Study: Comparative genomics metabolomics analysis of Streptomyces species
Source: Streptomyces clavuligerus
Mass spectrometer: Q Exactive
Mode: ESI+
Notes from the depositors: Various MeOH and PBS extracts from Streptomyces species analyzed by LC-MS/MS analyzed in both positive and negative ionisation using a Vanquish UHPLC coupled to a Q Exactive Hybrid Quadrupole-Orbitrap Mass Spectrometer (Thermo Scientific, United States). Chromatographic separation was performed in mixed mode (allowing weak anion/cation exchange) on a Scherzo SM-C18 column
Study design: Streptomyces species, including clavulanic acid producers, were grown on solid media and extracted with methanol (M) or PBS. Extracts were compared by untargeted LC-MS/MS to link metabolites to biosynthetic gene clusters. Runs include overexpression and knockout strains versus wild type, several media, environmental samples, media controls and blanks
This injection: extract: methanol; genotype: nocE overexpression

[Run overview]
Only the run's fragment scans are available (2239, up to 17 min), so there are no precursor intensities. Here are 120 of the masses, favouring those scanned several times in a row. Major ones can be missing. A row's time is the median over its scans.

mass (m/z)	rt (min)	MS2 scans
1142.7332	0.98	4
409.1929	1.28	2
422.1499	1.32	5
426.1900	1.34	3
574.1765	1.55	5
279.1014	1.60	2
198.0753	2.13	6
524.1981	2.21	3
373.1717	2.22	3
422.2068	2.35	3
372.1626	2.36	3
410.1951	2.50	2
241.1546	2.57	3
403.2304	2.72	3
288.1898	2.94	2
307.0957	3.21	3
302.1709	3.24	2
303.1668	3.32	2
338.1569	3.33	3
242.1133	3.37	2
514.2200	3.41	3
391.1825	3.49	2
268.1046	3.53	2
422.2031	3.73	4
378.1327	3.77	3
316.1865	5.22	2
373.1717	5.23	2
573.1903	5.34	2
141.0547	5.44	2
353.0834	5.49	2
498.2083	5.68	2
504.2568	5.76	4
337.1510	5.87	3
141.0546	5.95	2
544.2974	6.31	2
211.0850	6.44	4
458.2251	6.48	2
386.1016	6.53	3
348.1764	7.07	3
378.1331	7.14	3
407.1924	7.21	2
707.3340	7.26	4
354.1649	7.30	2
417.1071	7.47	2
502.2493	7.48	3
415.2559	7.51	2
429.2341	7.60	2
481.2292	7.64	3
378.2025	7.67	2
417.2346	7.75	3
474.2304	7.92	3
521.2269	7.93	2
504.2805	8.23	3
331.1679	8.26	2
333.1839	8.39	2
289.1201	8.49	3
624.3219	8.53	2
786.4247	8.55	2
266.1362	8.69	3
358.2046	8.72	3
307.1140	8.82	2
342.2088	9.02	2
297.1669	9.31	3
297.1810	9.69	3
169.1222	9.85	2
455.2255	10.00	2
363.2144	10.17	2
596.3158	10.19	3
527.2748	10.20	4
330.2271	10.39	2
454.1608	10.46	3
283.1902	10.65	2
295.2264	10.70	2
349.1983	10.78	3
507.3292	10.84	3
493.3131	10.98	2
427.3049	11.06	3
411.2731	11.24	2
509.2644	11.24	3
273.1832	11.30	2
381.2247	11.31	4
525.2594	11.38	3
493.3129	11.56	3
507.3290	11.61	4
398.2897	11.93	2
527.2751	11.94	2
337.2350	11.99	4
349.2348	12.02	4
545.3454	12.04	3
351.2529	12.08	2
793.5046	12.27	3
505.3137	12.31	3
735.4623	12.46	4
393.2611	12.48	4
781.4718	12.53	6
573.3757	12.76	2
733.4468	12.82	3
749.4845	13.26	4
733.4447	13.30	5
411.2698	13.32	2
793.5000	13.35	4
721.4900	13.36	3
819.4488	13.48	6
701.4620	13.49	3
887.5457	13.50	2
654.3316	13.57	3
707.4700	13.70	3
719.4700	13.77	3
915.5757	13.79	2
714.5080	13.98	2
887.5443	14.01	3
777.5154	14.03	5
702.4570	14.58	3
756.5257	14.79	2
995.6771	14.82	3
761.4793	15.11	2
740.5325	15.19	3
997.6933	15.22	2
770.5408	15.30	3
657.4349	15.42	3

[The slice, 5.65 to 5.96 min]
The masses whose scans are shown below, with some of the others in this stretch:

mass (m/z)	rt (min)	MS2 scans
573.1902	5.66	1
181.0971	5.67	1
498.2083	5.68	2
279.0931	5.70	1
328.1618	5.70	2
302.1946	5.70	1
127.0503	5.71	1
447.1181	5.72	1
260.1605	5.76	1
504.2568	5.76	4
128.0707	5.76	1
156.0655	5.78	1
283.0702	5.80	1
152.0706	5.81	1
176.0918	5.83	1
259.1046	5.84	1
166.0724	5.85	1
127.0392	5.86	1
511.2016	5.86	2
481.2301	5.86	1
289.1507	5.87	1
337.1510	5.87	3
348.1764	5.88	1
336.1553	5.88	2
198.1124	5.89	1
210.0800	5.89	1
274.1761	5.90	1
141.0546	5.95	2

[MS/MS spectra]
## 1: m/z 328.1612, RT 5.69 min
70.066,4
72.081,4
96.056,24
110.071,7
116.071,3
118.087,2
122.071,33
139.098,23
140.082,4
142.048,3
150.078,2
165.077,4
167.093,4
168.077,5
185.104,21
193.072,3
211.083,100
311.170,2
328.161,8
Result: Likely formula C13H21N5O5 ([M+H]+, ion C13H22N5O5+). Likely class: Carboxylic acids and derivatives.
Peak formulas, by exact mass:
  m/z 70.066 C4H8N+
  m/z 72.081 C4H10N+
  m/z 96.056 C4H6N3+
  m/z 110.071 C5H8N3+
  m/z 122.071 C6H8N3+
  m/z 139.098 C6H11N4+
  m/z 165.077 C7H9N4O+
  m/z 167.093 C7H11N4O+
  m/z 168.077 C7H10N3O2+
  m/z 185.104 C7H13N4O2+
  m/z 211.083 C8H11N4O3+
  m/z 328.161 C13H22N5O5+ precursor
Chance of each structure for C13H21N5O5 [M+H]+:
  16% CC(C)C(NC(=O)NC(CCc1cnc(N)[nH]1)C(=O)O)C(=O)O (in silico)
  84% other

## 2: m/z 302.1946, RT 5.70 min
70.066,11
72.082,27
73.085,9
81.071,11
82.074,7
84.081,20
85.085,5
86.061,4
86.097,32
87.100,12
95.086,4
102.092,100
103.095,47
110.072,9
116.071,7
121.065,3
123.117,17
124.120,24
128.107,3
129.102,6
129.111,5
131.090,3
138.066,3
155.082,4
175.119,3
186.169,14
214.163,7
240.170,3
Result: Tentatively CC1(C)CC(OC(=O)CCC(=O)O)CC(C)(C)N1CCO (C15H27NO5, [M+H]+).
Peak formulas, by exact mass:
  m/z 70.066 C4H8N+
  m/z 72.082 C4H10N+
  m/z 81.071 C6H9+
  m/z 84.081 C5H10N+
  m/z 86.097 C5H12N+
  m/z 102.092 C5H12NO+
  m/z 116.071 C5H10NO2+
  m/z 123.117 C9H15+
Chance of each structure for C15H27NO5 [M+H]+:
  58% CC1(C)CC(OC(=O)CCC(=O)O)CC(C)(C)N1CCO
  5% CCON1C(C)(C)CC(OC(=O)CCC(=O)O)CC1(C)C
  37% other

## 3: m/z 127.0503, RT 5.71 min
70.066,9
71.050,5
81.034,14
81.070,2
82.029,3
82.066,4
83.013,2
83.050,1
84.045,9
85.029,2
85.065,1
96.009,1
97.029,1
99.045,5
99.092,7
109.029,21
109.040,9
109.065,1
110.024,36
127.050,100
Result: Tentatively Thymine, Cc1cnc(O)nc1O (C5H6N2O2, [M+H]+).

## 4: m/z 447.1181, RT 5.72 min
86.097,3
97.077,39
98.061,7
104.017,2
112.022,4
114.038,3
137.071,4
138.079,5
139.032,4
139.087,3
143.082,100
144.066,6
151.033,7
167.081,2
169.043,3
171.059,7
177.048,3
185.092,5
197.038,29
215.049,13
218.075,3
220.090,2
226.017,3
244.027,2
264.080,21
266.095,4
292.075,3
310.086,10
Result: Tentatively Cephamycin C, COC1(NC(=O)CCCC(N)C(=O)O)C(=O)N2C(C(=O)O)=C(COC(N)=O)CSC21 (C16H22N4O9S, [M+H]+).
Peak formulas, by exact mass:
  m/z 97.077 C5H9N2+
  m/z 98.061 C5H8NO+
  m/z 137.071 C7H9N2O+
  m/z 143.082 C6H11N2O2+
  m/z 144.066 C6H10NO3+
  m/z 151.033 C7H7N2S+
  m/z 171.059 C7H11N2OS+
  m/z 185.092 C8H13N2O3+
  m/z 264.080 C12H14N3O2S+
  m/z 266.095 C12H16N3O2S+
  m/z 310.086 C13H16N3O4S+
Chance of each structure for C16H22N4O9S [M+H]+:
  69% Cephamycin C, COC1(NC(=O)CCCC(N)C(=O)O)C(=O)N2C(C(=O)O)=C(COC(N)=O)CSC21
  31% other

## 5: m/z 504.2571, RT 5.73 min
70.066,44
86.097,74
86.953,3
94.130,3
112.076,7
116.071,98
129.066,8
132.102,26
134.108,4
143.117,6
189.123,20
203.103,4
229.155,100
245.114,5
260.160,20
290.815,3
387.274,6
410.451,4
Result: Tentative composition C22H38N3O10+.
Peak formulas, by exact mass:
  m/z 70.066 C4H8N+
  m/z 86.097 C5H12N+
  m/z 112.076 C6H10NO+
  m/z 116.071 C5H10NO2+
  m/z 129.066 C5H9N2O2+
  m/z 132.102 C6H14NO2+
  m/z 143.117 C7H15N2O+
  m/z 189.123 C8H17N2O3+
  m/z 203.103 C8H15N2O4+
  m/z 229.155 C11H21N2O3+
  m/z 245.114 C10H17N2O5+
  m/z 260.160 C11H22N3O4+

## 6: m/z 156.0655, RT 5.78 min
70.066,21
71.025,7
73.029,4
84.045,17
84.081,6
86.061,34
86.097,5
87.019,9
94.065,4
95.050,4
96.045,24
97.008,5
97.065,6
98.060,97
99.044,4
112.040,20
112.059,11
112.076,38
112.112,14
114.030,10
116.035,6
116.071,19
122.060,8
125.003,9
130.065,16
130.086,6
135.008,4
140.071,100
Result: Ion formula C7H10NO3+; adduct and structure open.
Peak formulas, by exact mass:
  m/z 70.066 C4H8N+ (loss of C3H2O3)
  m/z 73.029 C3H5O2+ (loss of C4H5NO)
  m/z 84.045 C4H6NO+ (loss of C3H4O2)
  m/z 84.081 C5H10N+ (loss of C2O3)
  m/z 86.061 C4H8NO+ (loss of C3H2O2)
  m/z 94.065 C6H8N+ (loss of CH2O3)
  m/z 95.050 C6H7O+ (loss of CH3NO2)
  m/z 96.045 C5H6NO+ (loss of C2H4O2)
  m/z 97.065 C6H9O+ (loss of CHNO2)
  m/z 98.060 C5H8NO+ (loss of C2H2O2)
  m/z 99.044 C5H7O2+ (loss of C2H3NO)
  m/z 112.040 C5H6NO2+ (loss of C2H4O)
  m/z 112.076 C6H10NO+ (loss of CO2)
  m/z 116.035 C4H6NO3+ (loss of C3H4)

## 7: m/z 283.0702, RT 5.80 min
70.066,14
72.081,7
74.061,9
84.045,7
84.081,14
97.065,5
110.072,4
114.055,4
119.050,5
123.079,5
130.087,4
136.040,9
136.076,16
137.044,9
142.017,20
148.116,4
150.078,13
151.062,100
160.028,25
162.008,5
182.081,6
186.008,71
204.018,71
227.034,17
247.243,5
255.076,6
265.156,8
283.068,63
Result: Fragments with one fitting formula: 151.062 C6H7N4O+, 150.078 C6H8N5+, 136.076 C8H10NO+, 84.081 C5H10N+, 84.045 C4H6NO+, 72.081 C4H10N+. Commonly read as 136.076 (tyrosine immonium), though other structures fit. No confident formula. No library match.

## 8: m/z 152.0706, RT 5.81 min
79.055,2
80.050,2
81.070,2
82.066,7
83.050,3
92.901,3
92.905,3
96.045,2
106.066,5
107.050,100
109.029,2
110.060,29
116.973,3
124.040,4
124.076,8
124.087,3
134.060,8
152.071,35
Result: Tentatively 4-Hydroxyphenylacetamide, NC(=O)Cc1ccc(O)cc1 (C8H9NO2, [M+H]+).
Peak formulas, by exact mass:
  m/z 82.066 C5H8N+ (loss of C3H2O2)
  m/z 106.066 C7H8N+ (loss of CH2O2)
  m/z 107.050 C7H7O+ (loss of CH3NO)
  m/z 110.060 C6H8NO+ (loss of C2H2O)
  m/z 124.040 C6H6NO2+ (loss of C2H4)
  m/z 124.076 C7H10NO+ (loss of CO)
  m/z 134.060 C8H8NO+ (loss of H2O)
  m/z 152.071 C8H10NO2+ precursor
Chance of each structure for C8H9NO2 [M+H]+:
  64% 4-Hydroxyphenylacetamide, NC(=O)Cc1ccc(O)cc1
  8% Acetaminophen, CC(=O)Nc1ccc(O)cc1
  28% other

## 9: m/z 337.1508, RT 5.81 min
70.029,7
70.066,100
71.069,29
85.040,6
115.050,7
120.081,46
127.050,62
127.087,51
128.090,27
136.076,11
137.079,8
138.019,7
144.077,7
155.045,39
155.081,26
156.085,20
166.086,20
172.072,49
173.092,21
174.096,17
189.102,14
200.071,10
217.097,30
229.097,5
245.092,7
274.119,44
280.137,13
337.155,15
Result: Tentatively Gly-Asn-Phe, NCC(=O)NC(CC(N)=O)C(=O)NC(Cc1ccccc1)C(=O)O or a related isomer (C15H20N4O5, [M+H]+).
Peak formulas, by exact mass:
  m/z 70.029 C3H4NO+
  m/z 70.066 C4H8N+
  m/z 85.040 C3H5N2O+
  m/z 115.050 C4H7N2O2+
  m/z 120.081 C8H10N+
  m/z 127.050 C5H7N2O2+
  m/z 127.087 C6H11N2O+
  m/z 136.076 C8H10NO+
  m/z 138.019 C6H4NO3+
  m/z 144.077 C5H10N3O2+
  m/z 155.045 C6H7N2O3+
  m/z 155.081 C7H11N2O2+
  m/z 166.086 C9H12NO2+
  m/z 172.072 C6H10N3O3+
  m/z 173.092 C7H13N2O3+
  m/z 189.102 C11H13N2O+
  m/z 200.071 C12H10NO2+
  m/z 217.097 C12H13N2O2+
  m/z 229.097 C13H13N2O2+
  m/z 245.092 C13H13N2O3+ (loss of C2H8N2O2)
  m/z 274.119 C14H16N3O3+ (loss of CH5NO2)
  m/z 337.155 C15H21N4O5+ precursor

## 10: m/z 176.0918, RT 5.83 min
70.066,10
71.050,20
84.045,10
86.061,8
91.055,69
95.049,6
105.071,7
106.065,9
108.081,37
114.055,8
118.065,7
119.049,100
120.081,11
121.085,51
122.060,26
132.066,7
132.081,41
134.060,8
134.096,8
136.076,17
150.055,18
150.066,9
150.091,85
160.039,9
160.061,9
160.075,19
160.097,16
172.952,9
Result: Likely formula C7H13NO4 ([M+H]+, ion C7H14NO4+). Some main peaks are unassigned, so the spectrum may be mixed.

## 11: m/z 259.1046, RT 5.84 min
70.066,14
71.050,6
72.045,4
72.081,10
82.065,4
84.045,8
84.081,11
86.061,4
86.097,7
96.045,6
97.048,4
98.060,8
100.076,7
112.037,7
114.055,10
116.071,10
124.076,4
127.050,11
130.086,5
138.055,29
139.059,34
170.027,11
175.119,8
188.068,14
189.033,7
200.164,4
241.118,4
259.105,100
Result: Tentative composition C12H16N2NaO3+. A better scan would help confirm this.
Peak formulas, by exact mass:
  m/z 70.066 C4H8N+
  m/z 71.050 C4H7O+
  m/z 72.045 C3H6NO+
  m/z 72.081 C4H10N+
  m/z 82.065 C5H8N+
  m/z 84.045 C4H6NO+
  m/z 84.081 C5H10N+
  m/z 86.061 C4H8NO+
  m/z 86.097 C5H12N+
  m/z 96.045 C5H6NO+
  m/z 98.060 C5H8NO+
  m/z 100.076 C5H10NO+
  m/z 112.037 C3H7NNaO2+
  m/z 114.055 C5H8NO2+
  m/z 116.071 C5H10NO2+
  m/z 124.076 C7H10NO+
  m/z 127.050 C5H7N2O2+
  m/z 130.086 C6H12NO2+
  m/z 138.055 C7H8NO2+
  m/z 188.068 C9H11NNaO2+ (loss of C3H5NO)
  m/z 259.105 C12H16N2NaO3+ precursor

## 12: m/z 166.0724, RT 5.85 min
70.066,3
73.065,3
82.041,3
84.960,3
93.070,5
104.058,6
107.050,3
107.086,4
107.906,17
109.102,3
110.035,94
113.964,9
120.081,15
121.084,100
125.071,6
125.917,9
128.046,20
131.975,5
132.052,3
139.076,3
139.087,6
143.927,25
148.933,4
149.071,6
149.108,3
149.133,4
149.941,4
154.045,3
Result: Tentative composition C6H8N5O+. This spectrum alone may not be enough to confirm it. Some main peaks are unassigned, so the spectrum may be mixed.

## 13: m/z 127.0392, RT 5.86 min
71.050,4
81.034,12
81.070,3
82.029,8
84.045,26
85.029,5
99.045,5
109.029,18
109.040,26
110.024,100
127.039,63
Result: Ion formula C6H7O3+; adduct and structure open.

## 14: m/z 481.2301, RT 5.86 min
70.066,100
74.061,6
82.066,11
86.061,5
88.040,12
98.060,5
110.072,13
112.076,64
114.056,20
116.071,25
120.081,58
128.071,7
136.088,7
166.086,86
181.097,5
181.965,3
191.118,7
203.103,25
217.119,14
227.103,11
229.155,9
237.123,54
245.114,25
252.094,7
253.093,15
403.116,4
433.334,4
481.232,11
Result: Tentative composition C22H33N4O8+.
Peak formulas, by exact mass:
  m/z 70.066 C4H8N+
  m/z 74.061 C3H8NO+
  m/z 82.066 C5H8N+
  m/z 86.061 C4H8NO+
  m/z 88.040 C3H6NO2+
  m/z 98.060 C5H8NO+
  m/z 110.072 C5H8N3+
  m/z 112.076 C6H10NO+
  m/z 114.056 C5H8NO2+
  m/z 116.071 C5H10NO2+
  m/z 120.081 C8H10N+
  m/z 128.071 C6H10NO2+
  m/z 136.088 C7H10N3+
  m/z 166.086 C9H12NO2+
  m/z 181.097 C9H13N2O2+
  m/z 191.118 C11H15N2O+
  m/z 203.103 C8H15N2O4+
  m/z 217.119 C9H17N2O4+
  m/z 227.103 C10H15N2O4+
  m/z 229.155 C11H21N2O3+
  m/z 237.123 C12H17N2O3+
  m/z 245.114 C10H17N2O5+
  m/z 481.232 C22H33N4O8+ precursor

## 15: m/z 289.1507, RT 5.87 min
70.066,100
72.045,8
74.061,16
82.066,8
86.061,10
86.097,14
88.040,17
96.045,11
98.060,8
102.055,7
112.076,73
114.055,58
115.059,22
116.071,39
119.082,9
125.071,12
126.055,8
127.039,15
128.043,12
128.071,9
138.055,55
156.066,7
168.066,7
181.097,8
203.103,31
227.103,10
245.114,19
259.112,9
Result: Ion formula C11H21N4O5+; adduct and structure open. A better scan would help confirm this.
Peak formulas, by exact mass:
  m/z 70.066 C4H8N+
  m/z 72.045 C3H6NO+
  m/z 74.061 C3H8NO+
  m/z 82.066 C5H8N+
  m/z 86.061 C4H8NO+
  m/z 86.097 C5H12N+
  m/z 88.040 C3H6NO2+
  m/z 96.045 C5H6NO+
  m/z 98.060 C5H8NO+
  m/z 102.055 C4H8NO2+
  m/z 112.076 C6H10NO+
  m/z 114.055 C5H8NO2+
  m/z 116.071 C5H10NO2+
  m/z 119.082 C4H11N2O2+
  m/z 125.071 C6H9N2O+
  m/z 126.055 C6H8NO2+
  m/z 127.039 C6H7O3+
  m/z 128.071 C6H10NO2+
  m/z 138.055 C7H8NO2+
  m/z 156.066 C7H10NO3+
  m/z 168.066 C8H10NO3+
  m/z 181.097 C9H13N2O2+
  m/z 203.103 C8H15N2O4+ (loss of C3H6N2O)
  m/z 227.103 C10H15N2O4+ (loss of CH6N2O)
  m/z 245.114 C10H17N2O5+ (loss of CH4N2)

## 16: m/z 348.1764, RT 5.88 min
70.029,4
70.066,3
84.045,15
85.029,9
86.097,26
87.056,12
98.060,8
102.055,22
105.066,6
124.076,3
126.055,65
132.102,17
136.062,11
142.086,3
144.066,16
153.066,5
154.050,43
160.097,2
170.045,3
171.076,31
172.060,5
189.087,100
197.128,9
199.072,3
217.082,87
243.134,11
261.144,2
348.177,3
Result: Likely formula C14H25N3O7 ([M+H]+, ion C14H26N3O7+).
Peak formulas, by exact mass:
  m/z 84.045 C4H6NO+
  m/z 85.029 C4H5O2+
  m/z 86.097 C5H12N+
  m/z 87.056 C3H7N2O+
  m/z 98.060 C5H8NO+
  m/z 102.055 C4H8NO2+
  m/z 105.066 C3H9N2O2+
  m/z 126.055 C6H8NO2+
  m/z 132.102 C6H14NO2+
  m/z 144.066 C6H10NO3+
  m/z 153.066 C7H9N2O2+
  m/z 154.050 C7H8NO3+
  m/z 171.076 C7H11N2O3+
  m/z 172.060 C7H10NO4+
  m/z 189.087 C7H13N2O4+
  m/z 197.128 C10H17N2O2+
  m/z 217.082 C8H13N2O5+
  m/z 243.134 C11H19N2O4+
  m/z 348.177 C14H26N3O7+ precursor
Chance of each structure for C14H25N3O7 [M+H]+:
  24% Ser-Glu-Leu, CC(C)CC(NC(=O)C(CCC(=O)O)NC(=O)C(N)CO)C(=O)O
  7% Ser-Glu-Ile, CCC(C)C(NC(=O)C(CCC(=O)O)NC(=O)C(N)CO)C(=O)O
  69% other

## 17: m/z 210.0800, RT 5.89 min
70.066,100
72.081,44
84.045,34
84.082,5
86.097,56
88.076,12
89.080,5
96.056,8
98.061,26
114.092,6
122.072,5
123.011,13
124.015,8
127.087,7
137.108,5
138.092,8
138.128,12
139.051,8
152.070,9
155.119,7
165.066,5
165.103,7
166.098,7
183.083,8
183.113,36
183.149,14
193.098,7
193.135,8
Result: Tentatively 3[N-Morpholino]propane sulfonic acid, O=S(=O)(O)CCCN1CCOCC1 or a related isomer (C7H15NO4S, [M+H]+). A better scan would help confirm this.
Peak formulas, by exact mass:
  m/z 70.066 C4H8N+
  m/z 72.081 C4H10N+
  m/z 84.045 C4H6NO+
  m/z 84.082 C5H10N+
  m/z 86.097 C5H12N+
  m/z 88.076 C4H10NO+
  m/z 98.061 C5H8NO+
  m/z 114.092 C6H12NO+ (loss of CH4O3S)
  m/z 123.011 C3H7O3S+ (loss of C4H9NO)
Chance of each structure:
  26% 3[N-Morpholino]propane sulfonic acid, O=S(=O)(O)CCCN1CCOCC1 as [M+H]+
  4% 3-[bis(2-hydroxyethyl)amino]propane-1-sulfonic acid, O=S(=O)(O)CCCN(CCO)CCO as [M+H-H2O]+
  70% other

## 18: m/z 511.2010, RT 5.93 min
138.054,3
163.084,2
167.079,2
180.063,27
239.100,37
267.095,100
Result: Tentative composition C20H32N4NaO10+.
Peak formulas, by exact mass:
  m/z 180.063 C7H11NNaO3+
  m/z 239.100 C9H16N2NaO4+
  m/z 267.095 C10H16N2NaO5+

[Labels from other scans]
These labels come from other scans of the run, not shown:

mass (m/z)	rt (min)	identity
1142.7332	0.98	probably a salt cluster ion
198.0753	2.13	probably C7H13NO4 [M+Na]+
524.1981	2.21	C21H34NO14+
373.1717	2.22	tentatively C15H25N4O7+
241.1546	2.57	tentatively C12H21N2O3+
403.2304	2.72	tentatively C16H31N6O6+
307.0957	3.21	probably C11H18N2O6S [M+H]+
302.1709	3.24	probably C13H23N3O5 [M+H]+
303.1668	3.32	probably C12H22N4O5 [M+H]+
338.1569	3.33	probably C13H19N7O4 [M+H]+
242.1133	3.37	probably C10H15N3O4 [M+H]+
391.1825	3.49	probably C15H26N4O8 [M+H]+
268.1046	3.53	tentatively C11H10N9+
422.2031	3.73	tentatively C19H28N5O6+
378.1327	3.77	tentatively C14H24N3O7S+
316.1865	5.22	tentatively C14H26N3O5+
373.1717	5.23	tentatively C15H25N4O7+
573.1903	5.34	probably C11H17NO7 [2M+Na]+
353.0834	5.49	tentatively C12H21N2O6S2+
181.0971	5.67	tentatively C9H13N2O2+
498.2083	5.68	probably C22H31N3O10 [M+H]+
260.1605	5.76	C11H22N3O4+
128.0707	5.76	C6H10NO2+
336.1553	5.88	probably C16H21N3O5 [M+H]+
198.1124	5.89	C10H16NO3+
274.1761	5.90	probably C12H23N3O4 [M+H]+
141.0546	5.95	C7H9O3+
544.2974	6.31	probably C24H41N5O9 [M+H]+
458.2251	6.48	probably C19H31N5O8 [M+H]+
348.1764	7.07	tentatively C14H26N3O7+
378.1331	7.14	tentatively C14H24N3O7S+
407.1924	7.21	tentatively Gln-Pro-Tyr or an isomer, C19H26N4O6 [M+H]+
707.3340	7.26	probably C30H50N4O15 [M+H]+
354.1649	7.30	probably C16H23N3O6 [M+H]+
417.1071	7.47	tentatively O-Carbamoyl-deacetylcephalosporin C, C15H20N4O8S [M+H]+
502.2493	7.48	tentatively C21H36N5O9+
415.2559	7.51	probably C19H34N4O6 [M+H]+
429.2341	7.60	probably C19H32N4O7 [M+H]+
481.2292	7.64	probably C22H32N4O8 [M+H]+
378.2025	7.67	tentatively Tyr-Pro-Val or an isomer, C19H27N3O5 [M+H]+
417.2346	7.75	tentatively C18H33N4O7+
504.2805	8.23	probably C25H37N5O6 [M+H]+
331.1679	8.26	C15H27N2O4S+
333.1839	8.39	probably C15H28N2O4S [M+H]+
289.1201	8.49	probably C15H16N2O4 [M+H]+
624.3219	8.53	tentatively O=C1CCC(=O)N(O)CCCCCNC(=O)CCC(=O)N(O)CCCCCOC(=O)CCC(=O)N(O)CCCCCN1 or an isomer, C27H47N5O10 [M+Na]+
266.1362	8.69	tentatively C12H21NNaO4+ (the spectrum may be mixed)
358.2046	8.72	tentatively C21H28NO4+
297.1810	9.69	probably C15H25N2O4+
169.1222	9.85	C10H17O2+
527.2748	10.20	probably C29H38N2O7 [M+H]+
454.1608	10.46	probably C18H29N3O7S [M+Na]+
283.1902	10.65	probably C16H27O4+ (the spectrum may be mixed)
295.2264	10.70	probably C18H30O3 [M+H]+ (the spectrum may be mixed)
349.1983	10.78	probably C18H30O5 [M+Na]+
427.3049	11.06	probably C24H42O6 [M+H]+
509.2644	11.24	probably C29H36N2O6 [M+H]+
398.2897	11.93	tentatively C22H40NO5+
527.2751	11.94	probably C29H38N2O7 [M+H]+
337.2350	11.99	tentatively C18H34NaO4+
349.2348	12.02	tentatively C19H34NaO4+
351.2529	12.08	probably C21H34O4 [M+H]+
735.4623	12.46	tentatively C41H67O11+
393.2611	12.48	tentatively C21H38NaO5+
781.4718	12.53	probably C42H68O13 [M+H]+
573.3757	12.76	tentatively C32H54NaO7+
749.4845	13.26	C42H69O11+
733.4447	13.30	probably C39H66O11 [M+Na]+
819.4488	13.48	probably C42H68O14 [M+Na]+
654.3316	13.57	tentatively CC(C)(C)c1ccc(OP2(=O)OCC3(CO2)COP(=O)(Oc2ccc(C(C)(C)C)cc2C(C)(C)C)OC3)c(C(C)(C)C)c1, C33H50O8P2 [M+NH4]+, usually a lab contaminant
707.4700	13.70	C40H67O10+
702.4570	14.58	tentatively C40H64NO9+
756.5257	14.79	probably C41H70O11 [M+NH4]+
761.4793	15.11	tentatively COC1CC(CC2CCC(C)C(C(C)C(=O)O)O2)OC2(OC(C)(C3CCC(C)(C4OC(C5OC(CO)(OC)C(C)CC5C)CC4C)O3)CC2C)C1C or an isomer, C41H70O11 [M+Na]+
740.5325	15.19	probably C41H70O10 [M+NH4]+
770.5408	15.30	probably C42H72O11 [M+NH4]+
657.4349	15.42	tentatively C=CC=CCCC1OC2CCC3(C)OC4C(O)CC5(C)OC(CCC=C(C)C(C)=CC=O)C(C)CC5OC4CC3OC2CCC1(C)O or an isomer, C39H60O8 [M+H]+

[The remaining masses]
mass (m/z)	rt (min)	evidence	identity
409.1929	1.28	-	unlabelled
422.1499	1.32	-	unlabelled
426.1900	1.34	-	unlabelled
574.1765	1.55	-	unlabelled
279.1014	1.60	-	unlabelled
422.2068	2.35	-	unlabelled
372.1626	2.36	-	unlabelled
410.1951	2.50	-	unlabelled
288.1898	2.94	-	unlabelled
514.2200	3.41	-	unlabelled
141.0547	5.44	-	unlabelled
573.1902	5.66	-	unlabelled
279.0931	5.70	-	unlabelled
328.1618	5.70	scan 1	probably C13H21N5O5 [M+H]+
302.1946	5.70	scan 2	tentatively CC1(C)CC(OC(=O)CCC(=O)O)CC(C)(C)N1CCO, C15H27NO5 [M+H]+, usually a lab contaminant
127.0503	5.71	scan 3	tentatively Thymine, C5H6N2O2 [M+H]+
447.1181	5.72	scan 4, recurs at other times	tentatively Cephamycin C, C16H22N4O9S [M+H]+ (perhaps background, or a peak's tail)
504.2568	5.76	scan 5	tentatively C22H38N3O10+
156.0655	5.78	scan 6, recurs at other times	C7H10NO3+ (perhaps background, or a peak's tail)
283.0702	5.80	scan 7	unlabelled
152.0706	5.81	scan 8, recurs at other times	tentatively 4-Hydroxyphenylacetamide, C8H9NO2 [M+H]+ (perhaps background, or a peak's tail)
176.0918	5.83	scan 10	probably C7H13NO4 [M+H]+ (the spectrum may be mixed)
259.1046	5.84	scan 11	tentatively C12H16N2NaO3+
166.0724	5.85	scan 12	tentatively C6H8N5O+ (the spectrum may be mixed)
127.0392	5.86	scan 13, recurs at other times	probably C6H7O3+ (perhaps background, or a peak's tail)
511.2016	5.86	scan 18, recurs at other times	tentatively C20H32N4NaO10+ (perhaps background, or a peak's tail)
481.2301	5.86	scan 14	tentatively C22H33N4O8+
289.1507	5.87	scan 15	probably C11H21N4O5+
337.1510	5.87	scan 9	tentatively Gly-Asn-Phe or an isomer, C15H20N4O5 [M+H]+
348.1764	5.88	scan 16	probably C14H25N3O7 [M+H]+
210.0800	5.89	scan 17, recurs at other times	tentatively 3[N-Morpholino]propane sulfonic acid or an isomer, C7H15NO4S [M+H]+, usually a lab contaminant (perhaps background, or a peak's tail)
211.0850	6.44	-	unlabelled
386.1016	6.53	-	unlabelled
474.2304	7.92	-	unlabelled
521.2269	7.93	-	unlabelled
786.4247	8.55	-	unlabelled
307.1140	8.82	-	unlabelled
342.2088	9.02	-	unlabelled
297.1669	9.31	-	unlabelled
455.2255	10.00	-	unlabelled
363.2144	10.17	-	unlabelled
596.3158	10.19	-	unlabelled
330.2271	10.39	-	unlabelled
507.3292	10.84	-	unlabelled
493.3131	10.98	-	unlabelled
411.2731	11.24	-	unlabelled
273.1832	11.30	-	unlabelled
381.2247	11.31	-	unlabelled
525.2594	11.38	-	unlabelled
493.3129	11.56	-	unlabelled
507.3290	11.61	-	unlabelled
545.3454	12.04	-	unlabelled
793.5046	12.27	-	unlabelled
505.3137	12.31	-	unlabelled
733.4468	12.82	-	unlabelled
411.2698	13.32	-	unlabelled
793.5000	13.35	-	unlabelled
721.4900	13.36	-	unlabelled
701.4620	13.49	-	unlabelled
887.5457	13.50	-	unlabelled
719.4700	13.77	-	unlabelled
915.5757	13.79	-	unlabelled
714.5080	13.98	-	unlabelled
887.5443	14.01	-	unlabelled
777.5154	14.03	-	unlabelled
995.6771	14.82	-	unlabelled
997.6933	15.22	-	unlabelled